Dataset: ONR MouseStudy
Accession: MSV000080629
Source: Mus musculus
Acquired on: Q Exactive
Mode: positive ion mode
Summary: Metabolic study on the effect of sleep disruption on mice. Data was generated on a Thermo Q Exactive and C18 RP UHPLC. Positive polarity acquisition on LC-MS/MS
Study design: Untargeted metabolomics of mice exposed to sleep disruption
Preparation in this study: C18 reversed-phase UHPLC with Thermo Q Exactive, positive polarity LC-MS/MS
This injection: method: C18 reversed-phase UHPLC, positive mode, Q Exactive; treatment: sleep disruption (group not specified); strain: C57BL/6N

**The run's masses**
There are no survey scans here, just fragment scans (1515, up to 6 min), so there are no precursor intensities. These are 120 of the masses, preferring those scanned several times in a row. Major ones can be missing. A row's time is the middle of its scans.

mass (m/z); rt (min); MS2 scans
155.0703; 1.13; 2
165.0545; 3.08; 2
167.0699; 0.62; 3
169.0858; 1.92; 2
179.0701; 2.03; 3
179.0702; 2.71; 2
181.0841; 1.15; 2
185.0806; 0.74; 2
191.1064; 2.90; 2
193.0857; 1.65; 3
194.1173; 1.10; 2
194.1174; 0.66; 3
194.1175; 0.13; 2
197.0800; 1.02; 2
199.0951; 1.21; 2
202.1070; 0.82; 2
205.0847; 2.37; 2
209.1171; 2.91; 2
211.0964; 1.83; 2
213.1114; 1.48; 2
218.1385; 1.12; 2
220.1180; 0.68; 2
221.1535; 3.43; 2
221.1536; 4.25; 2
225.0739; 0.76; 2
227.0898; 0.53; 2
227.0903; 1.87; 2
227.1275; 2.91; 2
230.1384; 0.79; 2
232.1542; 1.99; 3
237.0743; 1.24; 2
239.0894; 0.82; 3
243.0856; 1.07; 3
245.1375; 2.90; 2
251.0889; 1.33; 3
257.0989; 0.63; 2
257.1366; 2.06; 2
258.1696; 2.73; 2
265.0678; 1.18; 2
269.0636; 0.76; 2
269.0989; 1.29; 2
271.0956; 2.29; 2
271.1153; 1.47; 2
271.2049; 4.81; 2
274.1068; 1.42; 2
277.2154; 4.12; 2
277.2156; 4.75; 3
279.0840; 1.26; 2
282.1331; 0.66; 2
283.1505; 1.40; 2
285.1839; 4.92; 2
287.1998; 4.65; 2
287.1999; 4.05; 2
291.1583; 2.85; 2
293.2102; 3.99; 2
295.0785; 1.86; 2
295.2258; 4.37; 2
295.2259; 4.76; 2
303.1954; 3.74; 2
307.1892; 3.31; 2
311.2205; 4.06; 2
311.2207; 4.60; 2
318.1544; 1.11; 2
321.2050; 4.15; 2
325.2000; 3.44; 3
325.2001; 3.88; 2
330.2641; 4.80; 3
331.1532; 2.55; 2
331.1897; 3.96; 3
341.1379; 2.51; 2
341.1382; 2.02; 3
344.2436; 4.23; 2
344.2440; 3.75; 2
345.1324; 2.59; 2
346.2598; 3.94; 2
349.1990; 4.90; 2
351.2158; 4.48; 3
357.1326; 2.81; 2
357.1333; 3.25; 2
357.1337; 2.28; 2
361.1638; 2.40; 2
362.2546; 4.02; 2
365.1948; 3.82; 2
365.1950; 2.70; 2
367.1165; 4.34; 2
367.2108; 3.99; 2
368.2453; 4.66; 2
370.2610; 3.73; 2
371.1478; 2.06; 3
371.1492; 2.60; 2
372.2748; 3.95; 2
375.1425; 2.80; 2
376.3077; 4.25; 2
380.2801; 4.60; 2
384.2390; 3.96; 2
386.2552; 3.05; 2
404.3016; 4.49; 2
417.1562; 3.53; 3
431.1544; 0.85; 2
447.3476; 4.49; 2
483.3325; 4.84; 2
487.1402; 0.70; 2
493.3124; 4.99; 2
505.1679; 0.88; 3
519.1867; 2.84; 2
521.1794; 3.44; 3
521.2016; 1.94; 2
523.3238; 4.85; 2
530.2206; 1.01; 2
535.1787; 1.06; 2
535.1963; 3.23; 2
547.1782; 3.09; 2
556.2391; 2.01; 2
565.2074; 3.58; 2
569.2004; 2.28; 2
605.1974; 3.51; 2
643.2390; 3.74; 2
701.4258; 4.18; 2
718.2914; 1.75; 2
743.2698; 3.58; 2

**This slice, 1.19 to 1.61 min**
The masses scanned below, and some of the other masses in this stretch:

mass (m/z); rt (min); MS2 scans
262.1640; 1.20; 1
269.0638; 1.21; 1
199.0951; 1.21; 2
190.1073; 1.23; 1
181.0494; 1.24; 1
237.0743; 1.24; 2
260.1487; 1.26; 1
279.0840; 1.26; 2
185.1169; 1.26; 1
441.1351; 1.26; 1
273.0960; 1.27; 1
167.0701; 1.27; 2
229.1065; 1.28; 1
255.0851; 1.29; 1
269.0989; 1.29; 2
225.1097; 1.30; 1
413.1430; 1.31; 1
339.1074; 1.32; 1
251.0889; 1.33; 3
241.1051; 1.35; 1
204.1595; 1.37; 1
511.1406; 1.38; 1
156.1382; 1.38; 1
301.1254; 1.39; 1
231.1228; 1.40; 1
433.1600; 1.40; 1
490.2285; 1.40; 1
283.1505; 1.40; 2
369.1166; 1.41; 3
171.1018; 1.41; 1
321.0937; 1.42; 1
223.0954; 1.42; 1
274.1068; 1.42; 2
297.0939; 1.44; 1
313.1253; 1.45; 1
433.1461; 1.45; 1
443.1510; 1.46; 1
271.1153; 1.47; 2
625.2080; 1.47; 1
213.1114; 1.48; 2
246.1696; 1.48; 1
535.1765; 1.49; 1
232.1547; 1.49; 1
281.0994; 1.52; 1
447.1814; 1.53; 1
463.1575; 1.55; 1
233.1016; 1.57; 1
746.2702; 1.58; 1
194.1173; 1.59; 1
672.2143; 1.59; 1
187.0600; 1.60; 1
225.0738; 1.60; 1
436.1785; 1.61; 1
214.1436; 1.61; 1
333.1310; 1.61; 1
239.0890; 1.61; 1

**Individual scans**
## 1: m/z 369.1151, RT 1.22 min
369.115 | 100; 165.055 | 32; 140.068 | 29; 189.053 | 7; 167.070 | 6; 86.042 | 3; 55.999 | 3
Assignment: [M+Na]+ of C15H22O9; a weak lead is aucubin, OCC1=CC(O)C2C=COC(OC3OC(CO)C(O)C(O)C3O)C12 or something close to it.
Ranked candidates for C15H22O9 [M+Na]+: aucubin, OCC1=CC(O)C2C=COC(OC3OC(CO)C(O)C(O)C3O)C12 (0.32); something else (0.68)
Peak assignments: m/z 369.115 C15H22NaO9+ (precursor); m/z 189.053 C9H10NaO3+; m/z 167.070 C9H11O3+; m/z 165.055 C9H9O3+

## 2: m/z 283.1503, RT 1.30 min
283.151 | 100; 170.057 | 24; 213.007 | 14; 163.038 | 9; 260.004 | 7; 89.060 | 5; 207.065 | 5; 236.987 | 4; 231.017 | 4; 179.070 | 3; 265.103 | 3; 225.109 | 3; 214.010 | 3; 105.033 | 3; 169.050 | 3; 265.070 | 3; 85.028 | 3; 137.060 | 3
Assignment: Fragments with one fitting formula: 89.060 C4H9O2+, 85.028 C4H5O2+.

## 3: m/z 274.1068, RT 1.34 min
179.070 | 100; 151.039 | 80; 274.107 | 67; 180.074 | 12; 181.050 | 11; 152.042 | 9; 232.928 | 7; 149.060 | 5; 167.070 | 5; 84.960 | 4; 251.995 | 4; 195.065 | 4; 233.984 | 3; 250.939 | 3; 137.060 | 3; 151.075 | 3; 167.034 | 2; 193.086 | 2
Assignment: Tentative composition C15H16NO4+. Another ion of the same compound would help confirm this.
Peak assignments: m/z 274.107 C15H16NO4+ (precursor); m/z 181.050 C9H9O4+; m/z 179.070 C10H11O3+; m/z 167.070 C9H11O3+; m/z 151.039 C8H7O3+; m/z 149.060 C9H9O2+

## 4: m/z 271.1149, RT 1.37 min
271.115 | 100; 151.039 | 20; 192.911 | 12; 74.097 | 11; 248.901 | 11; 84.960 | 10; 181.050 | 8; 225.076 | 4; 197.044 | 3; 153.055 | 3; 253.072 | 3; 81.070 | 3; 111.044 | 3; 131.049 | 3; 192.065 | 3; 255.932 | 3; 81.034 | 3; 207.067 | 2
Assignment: Fragments with one fitting formula: 81.070 C6H9+, 81.034 C5H5O+, 74.097 C4H12N+.

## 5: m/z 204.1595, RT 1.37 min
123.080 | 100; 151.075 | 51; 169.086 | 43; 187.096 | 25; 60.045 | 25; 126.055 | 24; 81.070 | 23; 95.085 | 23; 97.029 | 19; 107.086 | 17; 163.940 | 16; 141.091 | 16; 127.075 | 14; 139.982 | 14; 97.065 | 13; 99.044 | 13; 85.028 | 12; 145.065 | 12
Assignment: The ion is C10H22NO3+.
Peak assignments: m/z 141.091 C8H13O2+; m/z 127.075 C7H11O2+; m/z 123.080 C8H11O+; m/z 107.086 C8H11+; m/z 99.044 C5H7O2+; m/z 97.065 C6H9O+; m/z 97.029 C5H5O2+; m/z 95.085 C7H11+; m/z 85.028 C4H5O2+; m/z 81.070 C6H9+

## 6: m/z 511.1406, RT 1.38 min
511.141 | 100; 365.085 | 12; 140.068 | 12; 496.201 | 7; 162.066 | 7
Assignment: Tentative composition C21H28NaO13+. This scan alone may not settle the call.
Peak assignments: m/z 511.141 C21H28NaO13+ (precursor); m/z 365.085 C15H18NaO9+

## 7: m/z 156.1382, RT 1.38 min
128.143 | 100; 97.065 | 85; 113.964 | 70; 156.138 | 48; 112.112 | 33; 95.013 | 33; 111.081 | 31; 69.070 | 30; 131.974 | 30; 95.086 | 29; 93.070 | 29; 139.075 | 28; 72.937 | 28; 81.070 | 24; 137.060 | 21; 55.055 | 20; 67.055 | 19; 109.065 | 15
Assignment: Likely formula C9H17NO ([M+H]+, ion C9H18NO+).
Peak assignments: m/z 156.138 C9H18NO+ (precursor); m/z 128.143 C8H18N+; m/z 112.112 C7H14N+; m/z 111.081 C7H11O+; m/z 97.065 C6H9O+; m/z 95.086 C7H11+; m/z 93.070 C7H9+; m/z 81.070 C6H9+; m/z 69.070 C5H9+; m/z 67.055 C5H7+; m/z 55.055 C4H7+

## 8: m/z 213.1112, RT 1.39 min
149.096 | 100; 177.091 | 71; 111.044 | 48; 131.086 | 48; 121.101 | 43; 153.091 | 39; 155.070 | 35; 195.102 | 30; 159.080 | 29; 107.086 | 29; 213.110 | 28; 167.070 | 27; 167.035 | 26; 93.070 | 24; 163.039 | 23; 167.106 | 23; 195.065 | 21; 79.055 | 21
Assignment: The ion is C11H17O4+.
Peak assignments: m/z 213.110 C11H17O4+ (precursor); m/z 195.102 C11H15O3+; m/z 177.091 C11H13O2+; m/z 167.106 C10H15O2+; m/z 167.070 C9H11O3+; m/z 159.080 C11H11O+; m/z 155.070 C8H11O3+; m/z 153.091 C9H13O2+; m/z 149.096 C10H13O+; m/z 131.086 C10H11+; m/z 121.101 C9H13+; m/z 111.044 C6H7O2+; m/z 107.086 C8H11+; m/z 93.070 C7H9+; m/z 79.055 C6H7+

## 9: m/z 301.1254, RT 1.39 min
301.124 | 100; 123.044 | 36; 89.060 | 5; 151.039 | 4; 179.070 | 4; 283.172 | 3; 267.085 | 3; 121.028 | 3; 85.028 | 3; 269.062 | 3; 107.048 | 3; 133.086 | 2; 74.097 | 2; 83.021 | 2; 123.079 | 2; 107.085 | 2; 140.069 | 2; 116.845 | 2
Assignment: Tentative composition C12H22NaO7+. Another ion of the same compound would help confirm this.
Peak assignments: m/z 301.124 C12H22NaO7+ (precursor); m/z 179.070 C10H11O3+; m/z 151.039 C8H7O3+; m/z 133.086 C6H13O3+; m/z 123.044 C7H7O2+; m/z 121.028 C7H5O2+; m/z 107.085 C8H11+; m/z 107.048 C7H7O+; m/z 89.060 C4H9O2+; m/z 85.028 C4H5O2+

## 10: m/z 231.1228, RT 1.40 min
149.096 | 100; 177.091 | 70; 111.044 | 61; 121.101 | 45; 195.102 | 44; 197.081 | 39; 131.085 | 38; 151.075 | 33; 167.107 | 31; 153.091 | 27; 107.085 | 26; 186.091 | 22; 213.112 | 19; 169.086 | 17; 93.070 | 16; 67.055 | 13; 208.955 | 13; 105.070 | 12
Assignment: Likely formula C11H18O5 ([M+H]+, ion C11H19O5+).
Ranked candidates for C11H18O5 [M+H]+: 6-oxoundecanedioic acid, O=C(O)CCCCC(=O)CCCCC(=O)O (0.10); something else (0.90)
Peak assignments: m/z 213.112 C11H17O4+; m/z 197.081 C10H13O4+; m/z 195.102 C11H15O3+; m/z 177.091 C11H13O2+; m/z 169.086 C9H13O3+; m/z 167.107 C10H15O2+; m/z 153.091 C9H13O2+; m/z 151.075 C9H11O2+; m/z 149.096 C10H13O+; m/z 131.085 C10H11+; m/z 121.101 C9H13+; m/z 111.044 C6H7O2+; m/z 107.085 C8H11+; m/z 105.070 C8H9+; m/z 93.070 C7H9+; m/z 67.055 C5H7+

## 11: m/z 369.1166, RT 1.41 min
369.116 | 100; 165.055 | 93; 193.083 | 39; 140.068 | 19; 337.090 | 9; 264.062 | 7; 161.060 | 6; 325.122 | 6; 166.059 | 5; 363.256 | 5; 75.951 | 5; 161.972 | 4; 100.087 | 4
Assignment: Likely formula C15H22O9 ([M+Na]+, ion C15H22NaO9+). This scan alone may not settle the call.
Ranked candidates for C15H22O9 [M+Na]+: aucubin, OCC1=CC(O)C2C=COC(OC3OC(CO)C(O)C(O)C3O)C12 (0.26); something else (0.74)
Peak assignments: m/z 369.116 C15H22NaO9+ (precursor); m/z 337.090 C14H18NaO8+; m/z 193.083 C9H14NaO3+; m/z 165.055 C9H9O3+; m/z 161.060 C10H9O2+

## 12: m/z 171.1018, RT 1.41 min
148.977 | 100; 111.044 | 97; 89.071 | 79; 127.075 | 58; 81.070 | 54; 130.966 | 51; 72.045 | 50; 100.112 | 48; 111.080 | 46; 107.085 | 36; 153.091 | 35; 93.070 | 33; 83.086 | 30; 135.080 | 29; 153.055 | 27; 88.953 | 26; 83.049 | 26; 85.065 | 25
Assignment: The ion is C9H15O3+. This scan alone may not settle the call.
Peak assignments: m/z 153.091 C9H13O2+; m/z 135.080 C9H11O+; m/z 127.075 C7H11O2+; m/z 111.080 C7H11O+; m/z 111.044 C6H7O2+; m/z 107.085 C8H11+; m/z 93.070 C7H9+; m/z 85.065 C5H9O+; m/z 83.086 C6H11+; m/z 83.049 C5H7O+; m/z 81.070 C6H9+

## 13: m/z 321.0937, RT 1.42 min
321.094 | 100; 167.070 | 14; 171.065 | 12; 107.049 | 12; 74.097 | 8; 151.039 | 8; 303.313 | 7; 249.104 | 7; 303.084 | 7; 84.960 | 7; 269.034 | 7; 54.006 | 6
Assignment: Tentative composition C14H18NaO7+. Another ion of the same compound would help confirm this.
Peak assignments: m/z 321.094 C14H18NaO7+ (precursor); m/z 303.084 C14H16NaO6+; m/z 171.065 C8H11O4+; m/z 167.070 C9H11O3+; m/z 151.039 C8H7O3+; m/z 107.049 C7H7O+

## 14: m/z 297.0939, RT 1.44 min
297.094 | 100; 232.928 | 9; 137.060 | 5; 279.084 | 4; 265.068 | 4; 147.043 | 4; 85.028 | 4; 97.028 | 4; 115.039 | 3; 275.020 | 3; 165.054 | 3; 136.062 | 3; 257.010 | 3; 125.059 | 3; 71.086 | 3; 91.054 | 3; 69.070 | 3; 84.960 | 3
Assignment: Tentative composition C12H18NaO7+.
Peak assignments: m/z 297.094 C12H18NaO7+ (precursor); m/z 279.084 C12H16NaO6+; m/z 265.068 C11H14NaO6+; m/z 165.054 C9H9O3+; m/z 115.039 C5H7O3+; m/z 97.028 C5H5O2+; m/z 91.054 C7H7+; m/z 85.028 C4H5O2+; m/z 71.086 C5H11+; m/z 69.070 C5H9+

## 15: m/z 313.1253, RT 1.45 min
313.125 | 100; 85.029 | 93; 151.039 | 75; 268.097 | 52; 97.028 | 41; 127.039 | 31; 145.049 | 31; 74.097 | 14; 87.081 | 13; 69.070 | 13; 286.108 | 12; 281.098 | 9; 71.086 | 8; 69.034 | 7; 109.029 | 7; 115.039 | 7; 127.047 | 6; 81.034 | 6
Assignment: Fragments with one fitting formula: 115.039 C5H7O3+, 109.029 C6H5O2+, 97.028 C5H5O2+, 87.081 C5H11O+, 85.029 C4H5O2+, 81.034 C5H5O+, 74.097 C4H12N+, 71.086 C5H11+, 69.070 C5H9+, 69.034 C4H5O+.

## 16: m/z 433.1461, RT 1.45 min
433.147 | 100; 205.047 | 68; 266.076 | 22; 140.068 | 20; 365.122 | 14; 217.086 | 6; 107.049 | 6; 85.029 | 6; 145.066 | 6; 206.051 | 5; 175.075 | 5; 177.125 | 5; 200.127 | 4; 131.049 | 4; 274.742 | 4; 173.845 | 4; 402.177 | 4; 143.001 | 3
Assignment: Tentative composition C20H26NaO9+.
Peak assignments: m/z 433.147 C20H26NaO9+ (precursor); m/z 266.076 C11H15NaO6+•; m/z 217.086 C13H13O3+; m/z 205.047 C9H10NaO4+; m/z 177.125 C10H18NaO+; m/z 175.075 C11H11O2+; m/z 145.066 C10H9O+; m/z 131.049 C9H7O+; m/z 107.049 C7H7O+; m/z 85.029 C4H5O2+

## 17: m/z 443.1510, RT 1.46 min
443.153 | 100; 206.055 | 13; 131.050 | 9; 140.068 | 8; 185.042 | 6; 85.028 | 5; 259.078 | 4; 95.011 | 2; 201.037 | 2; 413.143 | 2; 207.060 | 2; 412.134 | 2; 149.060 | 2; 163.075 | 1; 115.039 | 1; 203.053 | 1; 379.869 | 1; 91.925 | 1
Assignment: Likely formula C18H28O11 ([M+Na]+, ion C18H28NaO11+). This scan alone may not settle the call.
Peak assignments: m/z 443.153 C18H28NaO11+ (precursor); m/z 413.143 C17H26NaO10+; m/z 412.134 C17H25NaO10+•; m/z 259.078 C9H16NaO7+; m/z 206.055 C9H11NaO4+•; m/z 203.053 C6H12NaO6+; m/z 201.037 C6H10NaO6+; m/z 185.042 C6H10NaO5+; m/z 163.075 C10H11O2+; m/z 149.060 C9H9O2+; m/z 131.050 C9H7O+; m/z 115.039 C5H7O3+; m/z 95.011 C3H4NaO2+; m/z 85.028 C4H5O2+

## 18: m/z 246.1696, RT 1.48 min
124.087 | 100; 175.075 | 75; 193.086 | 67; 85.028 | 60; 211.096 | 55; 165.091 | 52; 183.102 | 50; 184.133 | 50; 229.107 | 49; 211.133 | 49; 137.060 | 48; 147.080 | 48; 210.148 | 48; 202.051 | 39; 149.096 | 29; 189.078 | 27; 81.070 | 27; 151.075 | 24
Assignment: Tentative composition C12H24NO4+.
Peak assignments: m/z 211.133 C12H19O3+; m/z 210.148 C12H20NO2+; m/z 184.133 C10H18NO2+; m/z 183.102 C10H15O3+; m/z 165.091 C10H13O2+; m/z 151.075 C9H11O2+; m/z 149.096 C10H13O+; m/z 147.080 C10H11O+; m/z 85.028 C4H5O2+; m/z 81.070 C6H9+

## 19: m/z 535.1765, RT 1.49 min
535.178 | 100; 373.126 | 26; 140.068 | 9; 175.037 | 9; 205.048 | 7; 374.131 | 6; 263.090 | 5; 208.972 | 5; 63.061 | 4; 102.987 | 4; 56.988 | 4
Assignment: Tentative composition C24H32NaO12+. This scan alone may not settle the call.
Peak assignments: m/z 535.178 C24H32NaO12+ (precursor); m/z 373.126 C18H22NaO7+; m/z 205.048 C9H10NaO4+; m/z 175.037 C8H8NaO3+

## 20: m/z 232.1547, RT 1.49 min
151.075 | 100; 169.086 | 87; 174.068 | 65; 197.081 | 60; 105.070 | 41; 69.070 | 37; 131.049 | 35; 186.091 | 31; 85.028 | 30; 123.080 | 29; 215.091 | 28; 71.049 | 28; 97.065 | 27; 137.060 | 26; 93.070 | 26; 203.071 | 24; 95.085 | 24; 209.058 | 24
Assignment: Tentative composition C11H22NO4+.
Peak assignments: m/z 169.086 C9H13O3+; m/z 151.075 C9H11O2+; m/z 123.080 C8H11O+; m/z 105.070 C8H9+; m/z 97.065 C6H9O+; m/z 95.085 C7H11+; m/z 93.070 C7H9+; m/z 85.028 C4H5O2+; m/z 71.049 C4H7O+; m/z 69.070 C5H9+

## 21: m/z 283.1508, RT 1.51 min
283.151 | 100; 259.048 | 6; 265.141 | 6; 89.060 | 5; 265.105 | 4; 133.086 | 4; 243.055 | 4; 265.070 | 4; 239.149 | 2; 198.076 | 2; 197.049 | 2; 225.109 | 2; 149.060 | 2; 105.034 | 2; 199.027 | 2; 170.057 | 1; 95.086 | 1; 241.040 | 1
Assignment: Losses from the precursor: H2O to 265.141. Fragments with one fitting formula: 95.086 C7H11+, 89.060 C4H9O2+.

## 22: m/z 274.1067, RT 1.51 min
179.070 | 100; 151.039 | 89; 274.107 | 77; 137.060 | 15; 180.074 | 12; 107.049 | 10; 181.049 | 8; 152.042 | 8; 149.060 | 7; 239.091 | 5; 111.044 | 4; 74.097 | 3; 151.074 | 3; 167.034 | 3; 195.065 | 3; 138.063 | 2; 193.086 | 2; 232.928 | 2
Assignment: Best formula C15H15NO4 as [M+H]+; not identified further.
Peak assignments: m/z 274.107 C15H16NO4+ (precursor); m/z 181.049 C9H9O4+; m/z 179.070 C10H11O3+; m/z 151.039 C8H7O3+; m/z 149.060 C9H9O2+; m/z 107.049 C7H7O+

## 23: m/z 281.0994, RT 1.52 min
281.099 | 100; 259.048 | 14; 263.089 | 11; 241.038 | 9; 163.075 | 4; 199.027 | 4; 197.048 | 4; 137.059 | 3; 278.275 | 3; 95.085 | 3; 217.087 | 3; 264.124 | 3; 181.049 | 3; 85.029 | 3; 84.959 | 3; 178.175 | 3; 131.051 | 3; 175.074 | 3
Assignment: Tentative composition C12H18NaO6+. This scan alone may not settle the call.

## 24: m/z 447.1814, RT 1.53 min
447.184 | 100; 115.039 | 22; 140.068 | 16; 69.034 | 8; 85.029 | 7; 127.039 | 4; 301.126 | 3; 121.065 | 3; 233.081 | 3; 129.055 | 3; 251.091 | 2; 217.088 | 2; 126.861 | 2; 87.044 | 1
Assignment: Likely formula C18H32O11 ([M+Na]+, ion C18H32NaO11+). Another ion of the same compound would help confirm this.
Peak assignments: m/z 447.184 C18H32NaO11+ (precursor); m/z 301.126 C12H22NaO7+; m/z 233.081 C13H13O4+; m/z 129.055 C6H9O3+; m/z 127.039 C6H7O3+; m/z 121.065 C8H9O+; m/z 115.039 C5H7O3+; m/z 87.044 C4H7O2+; m/z 85.029 C4H5O2+; m/z 69.034 C4H5O+

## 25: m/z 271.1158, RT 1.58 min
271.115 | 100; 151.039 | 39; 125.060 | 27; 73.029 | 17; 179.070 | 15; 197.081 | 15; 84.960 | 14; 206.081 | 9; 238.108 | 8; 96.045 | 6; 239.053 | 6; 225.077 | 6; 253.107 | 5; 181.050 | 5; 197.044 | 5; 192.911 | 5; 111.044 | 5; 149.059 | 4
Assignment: Tentative composition C11H20NaO6+. Another ion of the same compound would help confirm this.
Peak assignments: m/z 271.115 C11H20NaO6+ (precursor); m/z 197.081 C10H13O4+; m/z 179.070 C10H11O3+; m/z 151.039 C8H7O3+; m/z 149.059 C9H9O2+; m/z 125.060 C7H9O2+; m/z 111.044 C6H7O2+; m/z 73.029 C3H5O2+

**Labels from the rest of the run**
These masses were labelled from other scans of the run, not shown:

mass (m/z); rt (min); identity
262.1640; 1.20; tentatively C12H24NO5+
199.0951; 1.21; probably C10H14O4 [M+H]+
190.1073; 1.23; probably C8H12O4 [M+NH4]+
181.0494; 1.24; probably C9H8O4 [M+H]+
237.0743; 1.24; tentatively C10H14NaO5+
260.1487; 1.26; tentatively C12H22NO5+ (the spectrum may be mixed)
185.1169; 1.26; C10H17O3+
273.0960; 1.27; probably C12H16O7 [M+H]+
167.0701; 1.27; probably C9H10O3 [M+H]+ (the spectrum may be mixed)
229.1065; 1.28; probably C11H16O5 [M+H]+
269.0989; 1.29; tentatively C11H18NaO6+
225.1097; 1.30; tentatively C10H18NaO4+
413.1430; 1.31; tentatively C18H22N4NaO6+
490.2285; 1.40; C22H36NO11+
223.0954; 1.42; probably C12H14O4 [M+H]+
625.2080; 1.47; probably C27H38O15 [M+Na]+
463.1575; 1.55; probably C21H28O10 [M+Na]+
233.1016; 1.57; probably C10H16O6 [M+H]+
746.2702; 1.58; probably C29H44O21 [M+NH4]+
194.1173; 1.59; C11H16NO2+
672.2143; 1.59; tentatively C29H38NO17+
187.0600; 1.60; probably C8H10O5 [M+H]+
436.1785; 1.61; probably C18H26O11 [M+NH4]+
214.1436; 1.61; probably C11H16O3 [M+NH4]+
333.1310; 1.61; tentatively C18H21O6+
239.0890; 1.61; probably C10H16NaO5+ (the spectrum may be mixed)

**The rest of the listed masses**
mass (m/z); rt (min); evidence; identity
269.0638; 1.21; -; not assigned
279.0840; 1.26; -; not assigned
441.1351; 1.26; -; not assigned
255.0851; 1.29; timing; probably [M+H-H2O]+ of the molecule that gives 273.0960 (C12H16O7)
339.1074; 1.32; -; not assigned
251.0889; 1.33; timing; probably [M+Na]+ of the molecule that gives 229.1065 (C11H16O5)
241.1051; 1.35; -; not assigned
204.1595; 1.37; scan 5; C10H22NO3+
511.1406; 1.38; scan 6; tentatively C21H28NaO13+
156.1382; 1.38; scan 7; probably C9H17NO [M+H]+
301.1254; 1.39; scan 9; tentatively C12H22NaO7+
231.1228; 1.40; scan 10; probably C11H18O5 [M+H]+
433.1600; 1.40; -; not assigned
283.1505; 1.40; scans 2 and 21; not assigned
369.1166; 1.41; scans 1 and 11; tentatively aucubin or an isomer, C15H22O9 [M+Na]+
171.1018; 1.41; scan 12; probably C9H15O3+
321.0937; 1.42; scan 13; tentatively C14H18NaO7+
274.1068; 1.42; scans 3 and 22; probably C15H15NO4 [M+H]+
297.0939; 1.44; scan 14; tentatively C12H18NaO7+
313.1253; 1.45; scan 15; not assigned
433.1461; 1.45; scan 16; tentatively C20H26NaO9+
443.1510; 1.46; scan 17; probably C18H28O11 [M+Na]+
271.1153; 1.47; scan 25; tentatively C11H20NaO6+
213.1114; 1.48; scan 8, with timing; probably [M+H-H2O]+ of the molecule that gives 231.1228 (C11H18O5)
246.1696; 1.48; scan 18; tentatively C12H24NO4+
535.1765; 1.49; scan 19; tentatively C24H32NaO12+
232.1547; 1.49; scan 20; tentatively C11H22NO4+
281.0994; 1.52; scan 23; tentatively C12H18NaO6+
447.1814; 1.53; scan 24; probably C18H32O11 [M+Na]+
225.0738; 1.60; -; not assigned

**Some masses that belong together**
- At 1.27 min, 2 masses probably come from one molecule, C12H16O7: 273.0960 [M+H]+ and 255.0851 [M+H-H2O]+.
- At 1.28 min, 2 masses probably come from one molecule, C11H16O5: 229.1065 [M+H]+ and 251.0889 [M+Na]+.
- At 1.40 min, 2 masses probably come from one molecule, C11H18O5: 231.1228 [M+H]+ and 213.1114 [M+H-H2O]+.